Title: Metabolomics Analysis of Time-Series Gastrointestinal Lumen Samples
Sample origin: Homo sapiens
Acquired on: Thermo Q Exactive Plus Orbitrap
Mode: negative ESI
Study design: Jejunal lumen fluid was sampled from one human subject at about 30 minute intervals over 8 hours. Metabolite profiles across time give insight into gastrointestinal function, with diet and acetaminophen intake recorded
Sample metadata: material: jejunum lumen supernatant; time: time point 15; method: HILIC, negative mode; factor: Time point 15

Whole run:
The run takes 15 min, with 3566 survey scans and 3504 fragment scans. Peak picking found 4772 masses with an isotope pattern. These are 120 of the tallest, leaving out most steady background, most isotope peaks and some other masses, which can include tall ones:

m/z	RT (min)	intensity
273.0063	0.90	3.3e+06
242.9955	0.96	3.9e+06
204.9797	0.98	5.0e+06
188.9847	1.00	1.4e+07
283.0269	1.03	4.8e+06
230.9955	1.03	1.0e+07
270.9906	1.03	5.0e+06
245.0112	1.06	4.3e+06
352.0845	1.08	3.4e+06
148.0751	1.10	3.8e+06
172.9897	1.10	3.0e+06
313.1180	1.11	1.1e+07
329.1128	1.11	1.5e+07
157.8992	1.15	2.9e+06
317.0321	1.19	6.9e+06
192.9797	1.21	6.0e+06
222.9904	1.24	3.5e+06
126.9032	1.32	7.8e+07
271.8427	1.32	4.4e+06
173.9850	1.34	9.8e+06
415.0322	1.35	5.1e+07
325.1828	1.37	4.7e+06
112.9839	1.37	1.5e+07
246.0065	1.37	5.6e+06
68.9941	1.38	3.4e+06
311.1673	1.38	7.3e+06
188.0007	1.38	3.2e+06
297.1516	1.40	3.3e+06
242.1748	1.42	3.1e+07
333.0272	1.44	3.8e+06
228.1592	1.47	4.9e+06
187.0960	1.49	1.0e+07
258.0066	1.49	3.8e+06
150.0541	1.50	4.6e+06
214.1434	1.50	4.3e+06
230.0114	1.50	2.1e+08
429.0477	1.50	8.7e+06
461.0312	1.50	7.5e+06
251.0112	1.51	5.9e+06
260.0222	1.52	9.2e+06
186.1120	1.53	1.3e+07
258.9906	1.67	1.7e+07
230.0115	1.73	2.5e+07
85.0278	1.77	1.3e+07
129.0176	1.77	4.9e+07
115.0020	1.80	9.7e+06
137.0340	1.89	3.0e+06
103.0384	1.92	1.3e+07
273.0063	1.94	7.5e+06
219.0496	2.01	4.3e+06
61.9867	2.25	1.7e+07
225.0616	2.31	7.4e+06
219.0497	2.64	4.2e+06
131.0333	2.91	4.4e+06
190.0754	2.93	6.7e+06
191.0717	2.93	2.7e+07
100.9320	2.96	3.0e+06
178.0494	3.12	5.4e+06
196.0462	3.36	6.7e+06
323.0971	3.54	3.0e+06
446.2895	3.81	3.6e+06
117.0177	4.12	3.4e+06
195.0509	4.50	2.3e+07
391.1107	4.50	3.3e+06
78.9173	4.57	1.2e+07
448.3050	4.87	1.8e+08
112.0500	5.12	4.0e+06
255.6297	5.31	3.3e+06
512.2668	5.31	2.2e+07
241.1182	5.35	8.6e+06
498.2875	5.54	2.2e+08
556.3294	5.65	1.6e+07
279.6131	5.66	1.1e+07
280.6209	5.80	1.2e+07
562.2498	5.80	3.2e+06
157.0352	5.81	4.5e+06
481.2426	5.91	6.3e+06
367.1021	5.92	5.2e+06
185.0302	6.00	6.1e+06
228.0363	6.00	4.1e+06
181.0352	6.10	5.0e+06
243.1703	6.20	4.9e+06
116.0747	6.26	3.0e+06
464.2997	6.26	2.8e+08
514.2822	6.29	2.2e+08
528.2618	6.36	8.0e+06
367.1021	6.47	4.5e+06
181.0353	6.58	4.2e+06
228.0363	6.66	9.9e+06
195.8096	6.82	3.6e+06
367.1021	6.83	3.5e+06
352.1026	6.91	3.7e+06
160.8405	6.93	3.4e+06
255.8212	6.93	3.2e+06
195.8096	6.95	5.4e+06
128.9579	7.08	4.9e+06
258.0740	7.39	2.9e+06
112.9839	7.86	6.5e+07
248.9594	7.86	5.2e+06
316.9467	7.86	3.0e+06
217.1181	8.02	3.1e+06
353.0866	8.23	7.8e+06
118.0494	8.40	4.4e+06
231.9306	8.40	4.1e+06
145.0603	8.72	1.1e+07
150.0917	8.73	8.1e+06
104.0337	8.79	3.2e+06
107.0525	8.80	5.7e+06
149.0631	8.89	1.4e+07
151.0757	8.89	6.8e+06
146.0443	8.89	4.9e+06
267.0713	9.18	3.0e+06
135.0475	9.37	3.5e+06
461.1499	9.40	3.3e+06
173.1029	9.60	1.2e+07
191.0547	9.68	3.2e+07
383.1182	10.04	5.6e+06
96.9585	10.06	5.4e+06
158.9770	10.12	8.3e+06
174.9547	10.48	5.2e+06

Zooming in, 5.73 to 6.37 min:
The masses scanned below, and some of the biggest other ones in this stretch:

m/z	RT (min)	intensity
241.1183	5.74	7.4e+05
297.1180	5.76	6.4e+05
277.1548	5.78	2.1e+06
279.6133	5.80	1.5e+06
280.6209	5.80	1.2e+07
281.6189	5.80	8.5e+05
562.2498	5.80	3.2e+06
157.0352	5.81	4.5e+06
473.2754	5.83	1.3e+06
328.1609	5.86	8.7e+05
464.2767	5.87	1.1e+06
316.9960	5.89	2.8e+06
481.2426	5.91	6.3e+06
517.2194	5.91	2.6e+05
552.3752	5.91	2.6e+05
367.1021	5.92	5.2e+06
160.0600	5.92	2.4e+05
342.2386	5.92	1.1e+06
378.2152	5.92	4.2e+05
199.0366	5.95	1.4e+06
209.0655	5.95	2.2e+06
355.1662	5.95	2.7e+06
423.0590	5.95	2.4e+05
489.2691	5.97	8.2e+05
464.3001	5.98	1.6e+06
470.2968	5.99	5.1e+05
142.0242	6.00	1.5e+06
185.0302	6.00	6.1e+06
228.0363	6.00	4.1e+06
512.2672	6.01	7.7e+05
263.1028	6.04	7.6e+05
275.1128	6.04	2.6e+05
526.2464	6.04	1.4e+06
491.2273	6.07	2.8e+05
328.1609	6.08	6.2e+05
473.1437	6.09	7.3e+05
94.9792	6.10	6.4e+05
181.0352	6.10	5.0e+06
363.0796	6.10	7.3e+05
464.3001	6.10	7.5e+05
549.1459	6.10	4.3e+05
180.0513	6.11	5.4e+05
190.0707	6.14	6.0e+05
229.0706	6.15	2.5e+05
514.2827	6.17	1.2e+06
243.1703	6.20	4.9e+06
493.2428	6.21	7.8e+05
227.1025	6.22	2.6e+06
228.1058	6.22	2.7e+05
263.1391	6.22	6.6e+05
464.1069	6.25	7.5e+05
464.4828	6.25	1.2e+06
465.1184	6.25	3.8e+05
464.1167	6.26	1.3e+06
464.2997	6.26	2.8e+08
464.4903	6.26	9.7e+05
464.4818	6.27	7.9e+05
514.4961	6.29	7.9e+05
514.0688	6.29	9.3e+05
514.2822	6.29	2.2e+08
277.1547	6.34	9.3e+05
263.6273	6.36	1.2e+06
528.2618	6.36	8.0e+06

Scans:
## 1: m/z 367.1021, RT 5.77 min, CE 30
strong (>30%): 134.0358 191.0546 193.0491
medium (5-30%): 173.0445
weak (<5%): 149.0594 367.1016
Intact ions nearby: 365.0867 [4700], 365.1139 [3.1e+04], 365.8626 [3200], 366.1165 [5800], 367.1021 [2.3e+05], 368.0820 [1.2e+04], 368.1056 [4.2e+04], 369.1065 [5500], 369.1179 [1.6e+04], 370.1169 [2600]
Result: [M-H]- of 3-O-Feruloylquinic acid (C17H20O9); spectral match. C1(O)CC(O)(C(=O)O)CC(OC(=O)C=Cc2ccc(O)c(OC)c2)C1O. Belongs to Organic oxygen compounds / Organooxygen compounds.
Fragment ions: 367.1016 C17H19O9- (precursor); 193.0491 C10H9O4- (*OC(=O)C=Cc1ccc(O)c(OC)c1); 191.0546 C7H11O6- quinate; 173.0445 C7H9O5- (*C1CC(O)(C(=O)O)CC(O)C1O); 149.0594 C9H9O2- (*C=Cc1ccc(O)c(OC)c1); 134.0358 C8H6O2-•

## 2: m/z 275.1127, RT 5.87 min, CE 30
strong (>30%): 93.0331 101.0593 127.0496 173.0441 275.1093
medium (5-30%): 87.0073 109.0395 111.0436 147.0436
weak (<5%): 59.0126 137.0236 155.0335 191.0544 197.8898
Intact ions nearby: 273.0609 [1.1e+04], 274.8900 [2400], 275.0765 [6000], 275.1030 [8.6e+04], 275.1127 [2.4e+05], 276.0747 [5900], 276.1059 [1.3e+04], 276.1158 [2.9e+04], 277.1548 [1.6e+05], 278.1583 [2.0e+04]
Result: The ion is C12H19O7-. Likely class: Organooxygen compounds.
Fragment ions: 275.1093 C12H19O7- (precursor); 191.0544 C7H11O6- (loss of C5H8O); 173.0441 C7H9O5-; 155.0335 C7H7O4-; 147.0436 C9H7O2-; 137.0236 C7H5O3-; 111.0436 C6H7O2-; 101.0593 C5H9O2-; 93.0331 C6H5O-; 87.0073 C3H3O3-; 59.0126 C2H3O2-

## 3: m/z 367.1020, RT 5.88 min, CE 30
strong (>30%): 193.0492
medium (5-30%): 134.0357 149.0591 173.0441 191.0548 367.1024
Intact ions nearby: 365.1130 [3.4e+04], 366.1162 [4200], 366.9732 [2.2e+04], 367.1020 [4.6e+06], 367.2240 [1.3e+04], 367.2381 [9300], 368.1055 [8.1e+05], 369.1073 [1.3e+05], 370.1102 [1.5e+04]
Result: C17H20O9, seen as [M-H]-. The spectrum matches 3-O-Feruloylquinic acid, COc1cc(C=CC(=O)OC2CC(O)(C(=O)O)CC(O)C2O)ccc1O (MSI level 2). Belongs to Organic oxygen compounds > Organooxygen compounds.
Fragment ions: 367.1024 C17H19O9- (precursor); 193.0492 C10H9O4- (*OC(=O)C=Cc1ccc(O)c(OC)c1); 191.0548 C7H11O6- quinate; 173.0441 C7H9O5- (*C1CC(O)(C(=O)O)CC(O)C1O); 149.0591 C9H9O2- (*C=Cc1ccc(O)c(OC)c1); 134.0357 C8H6O2-•

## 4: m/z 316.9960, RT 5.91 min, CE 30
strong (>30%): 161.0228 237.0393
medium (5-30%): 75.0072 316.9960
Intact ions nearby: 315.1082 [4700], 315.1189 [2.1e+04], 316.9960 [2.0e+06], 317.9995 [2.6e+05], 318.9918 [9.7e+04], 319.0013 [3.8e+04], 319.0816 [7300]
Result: Likely formula C11H10O9S ([M-H]-, ion C11H9O9S-).
Fragment ions: 316.9960 C11H9O9S- (precursor); 237.0393 C11H9O6- (loss of SO3); 161.0228 C9H5O3-; 75.0072 C2H3O3-
Candidates for C11H10O9S [M-H]-, with the chance of each: O=C(O)COC(=O)C=Cc1ccc(O)c(OS(=O)(=O)O)c1 (in silico): 0.06; O=C(O)COC(=O)C=Cc1ccc(OS(=O)(=O)O)c(O)c1 (in silico): 0.05; not listed: 0.89

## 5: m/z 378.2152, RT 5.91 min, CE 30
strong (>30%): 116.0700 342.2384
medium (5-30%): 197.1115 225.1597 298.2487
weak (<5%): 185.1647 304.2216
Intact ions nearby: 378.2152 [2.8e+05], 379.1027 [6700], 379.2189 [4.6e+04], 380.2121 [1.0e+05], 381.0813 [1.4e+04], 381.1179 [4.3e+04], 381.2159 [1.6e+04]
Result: The ion is C17H33ClN3O4-. This scan alone may not settle the call.

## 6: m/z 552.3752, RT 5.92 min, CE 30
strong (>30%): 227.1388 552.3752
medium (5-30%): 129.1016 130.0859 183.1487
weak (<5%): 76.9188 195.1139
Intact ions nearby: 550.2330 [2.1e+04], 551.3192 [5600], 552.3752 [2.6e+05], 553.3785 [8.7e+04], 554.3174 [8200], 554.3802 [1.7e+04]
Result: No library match. No confident formula.

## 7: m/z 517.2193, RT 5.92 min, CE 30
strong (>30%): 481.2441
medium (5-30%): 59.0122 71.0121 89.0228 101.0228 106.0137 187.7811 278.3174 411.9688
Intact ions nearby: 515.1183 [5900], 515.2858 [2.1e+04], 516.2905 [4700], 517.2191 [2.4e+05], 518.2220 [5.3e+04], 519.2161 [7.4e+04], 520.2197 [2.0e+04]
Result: The ion is C25H38ClO9-. Another ion of the same compound would help confirm this.

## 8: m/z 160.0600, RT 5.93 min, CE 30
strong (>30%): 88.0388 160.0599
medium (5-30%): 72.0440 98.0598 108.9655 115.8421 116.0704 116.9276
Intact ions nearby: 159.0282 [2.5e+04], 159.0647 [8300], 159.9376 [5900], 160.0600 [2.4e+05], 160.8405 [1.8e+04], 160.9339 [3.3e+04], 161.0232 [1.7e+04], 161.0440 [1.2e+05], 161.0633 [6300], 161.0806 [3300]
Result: [M-H]- of C6H11NO4, probably 2-(2-hydroxypropanoylamino)propanoic acid, CC(O)C(=O)NC(C)C(=O)O. Likely class: Carboxylic acids and derivatives.
Fragment ions: 160.0599 C6H10NO4- (precursor); 116.0704 C5H10NO2- (loss of CO2); 98.0598 C5H8NO- (loss of CH2O3); 88.0388 C3H6NO2- (loss of C3H4O2); 72.0440 C3H6NO- (loss of C3H4O3)
Candidates for C6H11NO4 [M-H]-, with the chance of each: 2-(2-hydroxypropanoylamino)propanoic acid, CC(O)C(=O)NC(C)C(=O)O: 0.71; not listed: 0.29

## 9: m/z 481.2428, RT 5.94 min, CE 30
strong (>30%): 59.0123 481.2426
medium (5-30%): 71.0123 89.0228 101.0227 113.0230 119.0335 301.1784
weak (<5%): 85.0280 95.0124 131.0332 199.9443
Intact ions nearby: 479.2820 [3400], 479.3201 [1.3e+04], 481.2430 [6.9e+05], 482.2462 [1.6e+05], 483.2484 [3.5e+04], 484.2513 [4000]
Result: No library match. No confident formula. Mass differences fit C6H12O6 to 301.1784. Fragments with one fitting formula: 113.0230 C5H5O3-, 101.0227 C4H5O3-, 89.0228 C3H5O3-, 71.0123 C3H3O2-. Commonly read as 113.0230 (hexuronic acid or hexose fragment), 89.0228 (lactate), though other structures fit.

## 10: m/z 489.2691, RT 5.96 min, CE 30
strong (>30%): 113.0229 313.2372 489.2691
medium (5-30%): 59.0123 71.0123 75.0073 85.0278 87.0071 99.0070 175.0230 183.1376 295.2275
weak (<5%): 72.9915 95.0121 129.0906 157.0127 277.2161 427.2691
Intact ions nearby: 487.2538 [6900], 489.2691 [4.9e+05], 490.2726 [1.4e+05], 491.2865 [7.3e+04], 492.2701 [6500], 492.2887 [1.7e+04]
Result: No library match. Candidate ion formulas, none certain: C25H37N4O6- 0.25. Mass differences fit C6H8O6 to 313.2372. Fragments with one fitting formula: 113.0229 C5H5O3-, 99.0070 C4H3O3-, 95.0121 C5H3O2-, 87.0071 C3H3O3-, 85.0278 C4H5O2-, 75.0073 C2H3O3-, 72.9915 C2HO3-. Commonly read as 113.0229 (hexuronic acid or hexose fragment), though other structures fit.

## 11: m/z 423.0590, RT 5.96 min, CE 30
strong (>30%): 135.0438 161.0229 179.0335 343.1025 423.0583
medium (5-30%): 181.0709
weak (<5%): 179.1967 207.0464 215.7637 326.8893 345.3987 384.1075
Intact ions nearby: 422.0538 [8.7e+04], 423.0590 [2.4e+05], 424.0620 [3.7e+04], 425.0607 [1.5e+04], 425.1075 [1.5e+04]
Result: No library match. Candidate ion formulas, none certain: C16H15N4O8S- 0.12.

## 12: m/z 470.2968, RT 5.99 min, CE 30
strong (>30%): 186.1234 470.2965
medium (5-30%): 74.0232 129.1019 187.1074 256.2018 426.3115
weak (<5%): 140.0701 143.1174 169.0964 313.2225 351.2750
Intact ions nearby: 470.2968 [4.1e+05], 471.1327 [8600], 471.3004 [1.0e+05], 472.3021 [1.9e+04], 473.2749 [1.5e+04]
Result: Likely formula C22H41N5O6 ([M-H]-, ion C22H40N5O6-). Likely class: Polypeptides.
Fragment ions: 470.2965 C22H40N5O6- (precursor); 187.1074 C8H15N2O3-; 186.1234 C8H16N3O2-; 169.0964 C8H13N2O2-; 143.1174 C7H15N2O-; 140.0701 C7H10NO2-; 129.1019 C6H13N2O-; 74.0232 C2H4NO2-

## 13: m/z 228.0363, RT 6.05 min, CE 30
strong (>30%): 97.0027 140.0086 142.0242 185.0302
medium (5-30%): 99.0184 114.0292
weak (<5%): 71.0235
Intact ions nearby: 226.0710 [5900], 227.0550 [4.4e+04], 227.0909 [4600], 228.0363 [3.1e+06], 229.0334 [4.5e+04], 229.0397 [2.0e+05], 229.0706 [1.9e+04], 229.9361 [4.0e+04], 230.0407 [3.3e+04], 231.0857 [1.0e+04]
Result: Tentative composition C6H6N5O5-.
Fragment ions: 185.0302 C5H5N4O4- (loss of HNCO); 142.0242 C4H4N3O3- (loss of C2H2N2O2); 140.0086 C4H2N3O3- (loss of C2H4N2O2); 114.0292 C3H4N3O2-; 99.0184 C3H3N2O2-; 97.0027 C3HN2O2-; 71.0235 C2H3N2O-

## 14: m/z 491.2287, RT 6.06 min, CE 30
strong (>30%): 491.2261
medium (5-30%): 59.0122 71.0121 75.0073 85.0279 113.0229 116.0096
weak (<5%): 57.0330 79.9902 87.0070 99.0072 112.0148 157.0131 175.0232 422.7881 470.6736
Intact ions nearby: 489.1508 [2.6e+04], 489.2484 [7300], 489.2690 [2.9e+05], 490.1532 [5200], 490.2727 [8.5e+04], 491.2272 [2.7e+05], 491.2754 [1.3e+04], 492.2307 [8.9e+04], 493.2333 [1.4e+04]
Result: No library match. Candidate ion formulas, none certain: C27H31N4O5- 0.22. Fragments with one fitting formula: 157.0131 C6H5O5-, 113.0229 C5H5O3-, 99.0072 C4H3O3-, 85.0279 C4H5O2-, 75.0073 C2H3O3-. Commonly read as 113.0229 (hexuronic acid or hexose fragment), though other structures fit.

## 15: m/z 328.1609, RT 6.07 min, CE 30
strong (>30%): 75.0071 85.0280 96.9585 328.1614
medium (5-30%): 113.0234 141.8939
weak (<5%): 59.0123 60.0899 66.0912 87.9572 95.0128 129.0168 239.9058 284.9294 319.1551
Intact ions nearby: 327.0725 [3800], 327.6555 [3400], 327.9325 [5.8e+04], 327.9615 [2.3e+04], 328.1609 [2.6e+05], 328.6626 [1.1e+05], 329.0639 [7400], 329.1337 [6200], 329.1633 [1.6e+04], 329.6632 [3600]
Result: Reads as multiply charged ion. Another ion of the same compound would help confirm this.

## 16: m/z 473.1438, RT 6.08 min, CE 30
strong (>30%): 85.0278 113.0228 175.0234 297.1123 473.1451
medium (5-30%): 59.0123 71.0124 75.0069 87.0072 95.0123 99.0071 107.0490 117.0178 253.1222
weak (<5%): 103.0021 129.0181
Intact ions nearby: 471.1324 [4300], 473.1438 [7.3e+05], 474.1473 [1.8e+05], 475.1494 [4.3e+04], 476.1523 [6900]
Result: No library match. No confident formula. Mass differences fit C6H8O6 to 297.1123. Fragments with one fitting formula: 113.0228 C5H5O3-, 99.0071 C4H3O3-, 95.0123 C5H3O2-, 87.0072 C3H3O3-, 85.0278 C4H5O2-, 71.0124 C3H3O2-. Commonly read as 113.0228 (hexuronic acid or hexose fragment), though other structures fit.

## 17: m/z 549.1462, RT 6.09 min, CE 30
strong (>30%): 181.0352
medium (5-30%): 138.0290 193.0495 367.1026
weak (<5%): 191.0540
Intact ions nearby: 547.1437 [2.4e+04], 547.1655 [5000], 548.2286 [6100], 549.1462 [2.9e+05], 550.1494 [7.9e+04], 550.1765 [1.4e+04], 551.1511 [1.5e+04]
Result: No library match. Candidate ion formulas, none certain: C24H21N8O8- 0.18. Fragments with one fitting formula: 138.0290 C5H4N3O2-.

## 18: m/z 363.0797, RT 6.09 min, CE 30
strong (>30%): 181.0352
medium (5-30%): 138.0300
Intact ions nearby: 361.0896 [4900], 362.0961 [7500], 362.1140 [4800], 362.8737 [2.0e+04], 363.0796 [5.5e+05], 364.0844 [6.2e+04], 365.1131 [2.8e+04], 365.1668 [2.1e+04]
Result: The ion is C12H11N8O6-. Likely class: Imidazopyrimidines. Another ion of the same compound would help confirm this.
Fragment ions: 181.0352 C6H5N4O3-; 138.0300 C5H4N3O2-

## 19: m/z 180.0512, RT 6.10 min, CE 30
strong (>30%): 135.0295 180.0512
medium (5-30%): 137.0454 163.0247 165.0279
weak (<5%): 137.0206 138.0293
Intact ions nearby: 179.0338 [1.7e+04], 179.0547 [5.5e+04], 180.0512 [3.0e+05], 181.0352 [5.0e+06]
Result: Likely formula C6H7N5O2 ([M-H]-, ion C6H6N5O2-). Likely class: Imidazopyrimidines.
Fragment ions: 180.0512 C6H6N5O2- (precursor); 138.0293 C5H4N3O2- (loss of CH2N2); 137.0454 C5H5N4O- (loss of HNCO); 135.0295 C5H3N4O- (loss of CH3NO)
Candidates for C6H7N5O2 [M-H]-, with the chance of each: 2-imino-7-methyl-3H-purine-6,8-diol, Cn1c(=O)[nH]c2[nH]c(N)nc(=O)c21: 0.22; 2-amino-9-methyl-1,7-dihydropurine-6,8-dione, Cn1c(=O)[nH]c2c(=O)[nH]c(N)nc21: 0.19; 2-amino-3-methyl-7,9-dihydropurine-6,8-dione, Cn1c(N)nc(=O)c2[nH]c(=O)[nH]c21: 0.08; Cn1c(=O)[nH]c2c(N)[nH]c(=O)nc21: 0.08; 2-amino-4a,5,7,8-tetrahydropteridine-4,6-dione, NC1=NC(=O)C2NC(=O)CNC2=N1: 0.04; not listed: 0.39

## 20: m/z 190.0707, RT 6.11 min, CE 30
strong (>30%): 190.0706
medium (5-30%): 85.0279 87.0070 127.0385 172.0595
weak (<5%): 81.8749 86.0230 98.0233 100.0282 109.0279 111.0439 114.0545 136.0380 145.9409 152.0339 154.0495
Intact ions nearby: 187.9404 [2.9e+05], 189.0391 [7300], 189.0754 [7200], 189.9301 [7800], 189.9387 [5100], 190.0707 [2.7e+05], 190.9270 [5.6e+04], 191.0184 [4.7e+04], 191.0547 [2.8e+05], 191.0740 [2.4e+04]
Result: Likely formula C7H13NO5 ([M-H]-, ion C7H12NO5-).
Fragment ions: 190.0706 C7H12NO5- (precursor); 172.0595 C7H10NO4- (loss of H2O); 154.0495 C7H8NO3- (loss of 2 H2O); 127.0385 C6H7O3- (loss of CH5NO2); 114.0545 C5H8NO2- (loss of C2H4O3); 111.0439 C6H7O2- (loss of CH5NO3); 109.0279 C6H5O2-; 98.0233 C4H4NO2- (loss of C3H8O3); 87.0070 C3H3O3-; 86.0230 C3H4NO2-; 85.0279 C4H5O2-

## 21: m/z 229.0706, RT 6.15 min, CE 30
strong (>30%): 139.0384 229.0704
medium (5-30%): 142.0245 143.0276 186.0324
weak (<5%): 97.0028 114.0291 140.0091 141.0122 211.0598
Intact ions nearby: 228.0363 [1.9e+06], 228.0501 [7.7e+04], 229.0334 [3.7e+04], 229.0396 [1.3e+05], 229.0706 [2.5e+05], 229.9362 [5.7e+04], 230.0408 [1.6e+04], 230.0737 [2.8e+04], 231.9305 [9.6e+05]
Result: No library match. Candidate ion formulas, none certain: C10H13O6- 0.94. If right, neutral C10H14O6, [M-H]-.

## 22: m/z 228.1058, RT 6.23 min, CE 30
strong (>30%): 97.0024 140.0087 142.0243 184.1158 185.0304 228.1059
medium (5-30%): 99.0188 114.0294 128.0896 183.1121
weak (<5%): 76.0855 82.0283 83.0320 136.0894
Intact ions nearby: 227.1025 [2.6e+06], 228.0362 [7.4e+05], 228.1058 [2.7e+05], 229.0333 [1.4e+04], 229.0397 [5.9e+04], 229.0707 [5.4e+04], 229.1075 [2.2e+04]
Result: The ion is C10H15N2O4-. The selected precursor is its M+1 isotope peak. The spectrum may be mixed.

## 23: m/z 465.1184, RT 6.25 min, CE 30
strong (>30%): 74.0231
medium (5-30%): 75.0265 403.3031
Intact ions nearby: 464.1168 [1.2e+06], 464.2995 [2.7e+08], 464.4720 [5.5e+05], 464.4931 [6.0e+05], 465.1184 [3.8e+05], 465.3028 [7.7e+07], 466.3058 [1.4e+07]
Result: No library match. Candidate ion formulas, none certain: C24H19F2N4O2S- 0.20. Fragments with one fitting formula: 74.0231 C2H4NO2-. Commonly read as 74.0231 (glycinate), though other structures fit. The spectrum may be mixed.

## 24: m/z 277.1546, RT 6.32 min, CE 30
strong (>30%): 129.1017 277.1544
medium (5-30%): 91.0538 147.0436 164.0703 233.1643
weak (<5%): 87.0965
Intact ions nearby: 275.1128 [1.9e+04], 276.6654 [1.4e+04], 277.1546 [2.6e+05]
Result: The ion is C15H21N2O3-. Likely class: Carboxylic acids and derivatives.
Fragment ions: 277.1544 C15H21N2O3- (precursor); 233.1643 C14H21N2O- (loss of CO2); 164.0703 C9H10NO2-; 147.0436 C9H7O2-; 129.1017 C6H13N2O-; 91.0538 C7H7-

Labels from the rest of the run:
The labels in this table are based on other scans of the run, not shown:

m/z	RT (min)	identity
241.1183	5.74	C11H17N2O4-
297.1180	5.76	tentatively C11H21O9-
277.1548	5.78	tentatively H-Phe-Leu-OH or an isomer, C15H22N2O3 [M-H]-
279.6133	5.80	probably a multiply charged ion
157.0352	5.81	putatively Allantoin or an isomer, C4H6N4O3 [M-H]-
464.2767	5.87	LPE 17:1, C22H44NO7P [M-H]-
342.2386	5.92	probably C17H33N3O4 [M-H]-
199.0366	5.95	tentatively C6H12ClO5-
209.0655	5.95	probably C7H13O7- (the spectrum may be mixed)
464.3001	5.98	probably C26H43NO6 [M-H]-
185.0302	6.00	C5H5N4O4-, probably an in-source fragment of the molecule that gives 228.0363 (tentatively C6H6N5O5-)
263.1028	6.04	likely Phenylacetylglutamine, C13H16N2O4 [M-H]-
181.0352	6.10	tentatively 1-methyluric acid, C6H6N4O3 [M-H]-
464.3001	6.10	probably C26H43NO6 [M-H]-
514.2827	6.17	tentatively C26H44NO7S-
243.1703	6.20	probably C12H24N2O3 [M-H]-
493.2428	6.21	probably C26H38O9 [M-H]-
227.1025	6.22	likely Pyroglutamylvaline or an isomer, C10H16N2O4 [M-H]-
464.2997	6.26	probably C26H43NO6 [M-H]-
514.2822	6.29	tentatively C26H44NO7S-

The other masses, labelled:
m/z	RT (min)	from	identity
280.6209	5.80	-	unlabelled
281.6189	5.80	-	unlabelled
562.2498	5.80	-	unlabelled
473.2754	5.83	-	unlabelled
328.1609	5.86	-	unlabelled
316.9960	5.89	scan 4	probably C11H10O9S [M-H]-
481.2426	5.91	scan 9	unlabelled
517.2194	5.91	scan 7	probably C25H38ClO9-
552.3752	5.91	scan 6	unlabelled
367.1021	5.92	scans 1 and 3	putatively 3-O-Feruloylquinic acid, C17H20O9 [M-H]-
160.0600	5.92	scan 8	likely 2-(2-hydroxypropanoylamino)propanoic acid, C6H11NO4 [M-H]-
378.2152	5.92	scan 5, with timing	probably [M+Cl]- of the molecule that gives 342.2386 (C17H33N3O4)
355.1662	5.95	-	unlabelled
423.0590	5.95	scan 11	unlabelled
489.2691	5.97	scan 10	unlabelled
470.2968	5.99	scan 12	probably C22H41N5O6 [M-H]-
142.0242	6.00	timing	probably an in-source fragment of the molecule that gives 228.0363 (tentatively C6H6N5O5-)
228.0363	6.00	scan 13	tentatively C6H6N5O5-
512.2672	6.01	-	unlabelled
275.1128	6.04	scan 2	C12H19O7-
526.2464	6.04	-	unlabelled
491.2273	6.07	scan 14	unlabelled
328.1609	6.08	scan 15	probably a multiply charged ion
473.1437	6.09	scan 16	unlabelled
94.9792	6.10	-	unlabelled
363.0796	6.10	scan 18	probably C12H11N8O6-
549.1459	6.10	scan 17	unlabelled
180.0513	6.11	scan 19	probably C6H7N5O2 [M-H]-
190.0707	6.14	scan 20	probably C7H13NO5 [M-H]-
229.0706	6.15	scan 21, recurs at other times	unlabelled (perhaps background, or a peak's tail)
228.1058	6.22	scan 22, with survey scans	probably an isotope peak of 227.1025
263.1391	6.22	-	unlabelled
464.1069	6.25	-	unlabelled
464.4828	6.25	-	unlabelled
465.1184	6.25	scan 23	unlabelled
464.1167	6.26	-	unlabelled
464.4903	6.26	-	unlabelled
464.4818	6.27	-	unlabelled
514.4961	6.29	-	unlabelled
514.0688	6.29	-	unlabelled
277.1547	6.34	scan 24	C15H21N2O3-
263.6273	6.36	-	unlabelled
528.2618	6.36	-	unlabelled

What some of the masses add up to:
- At 5.92 min, 2 masses probably come from one molecule, C17H33N3O4: 342.2386 [M-H]- and 378.2152 [M+Cl]-.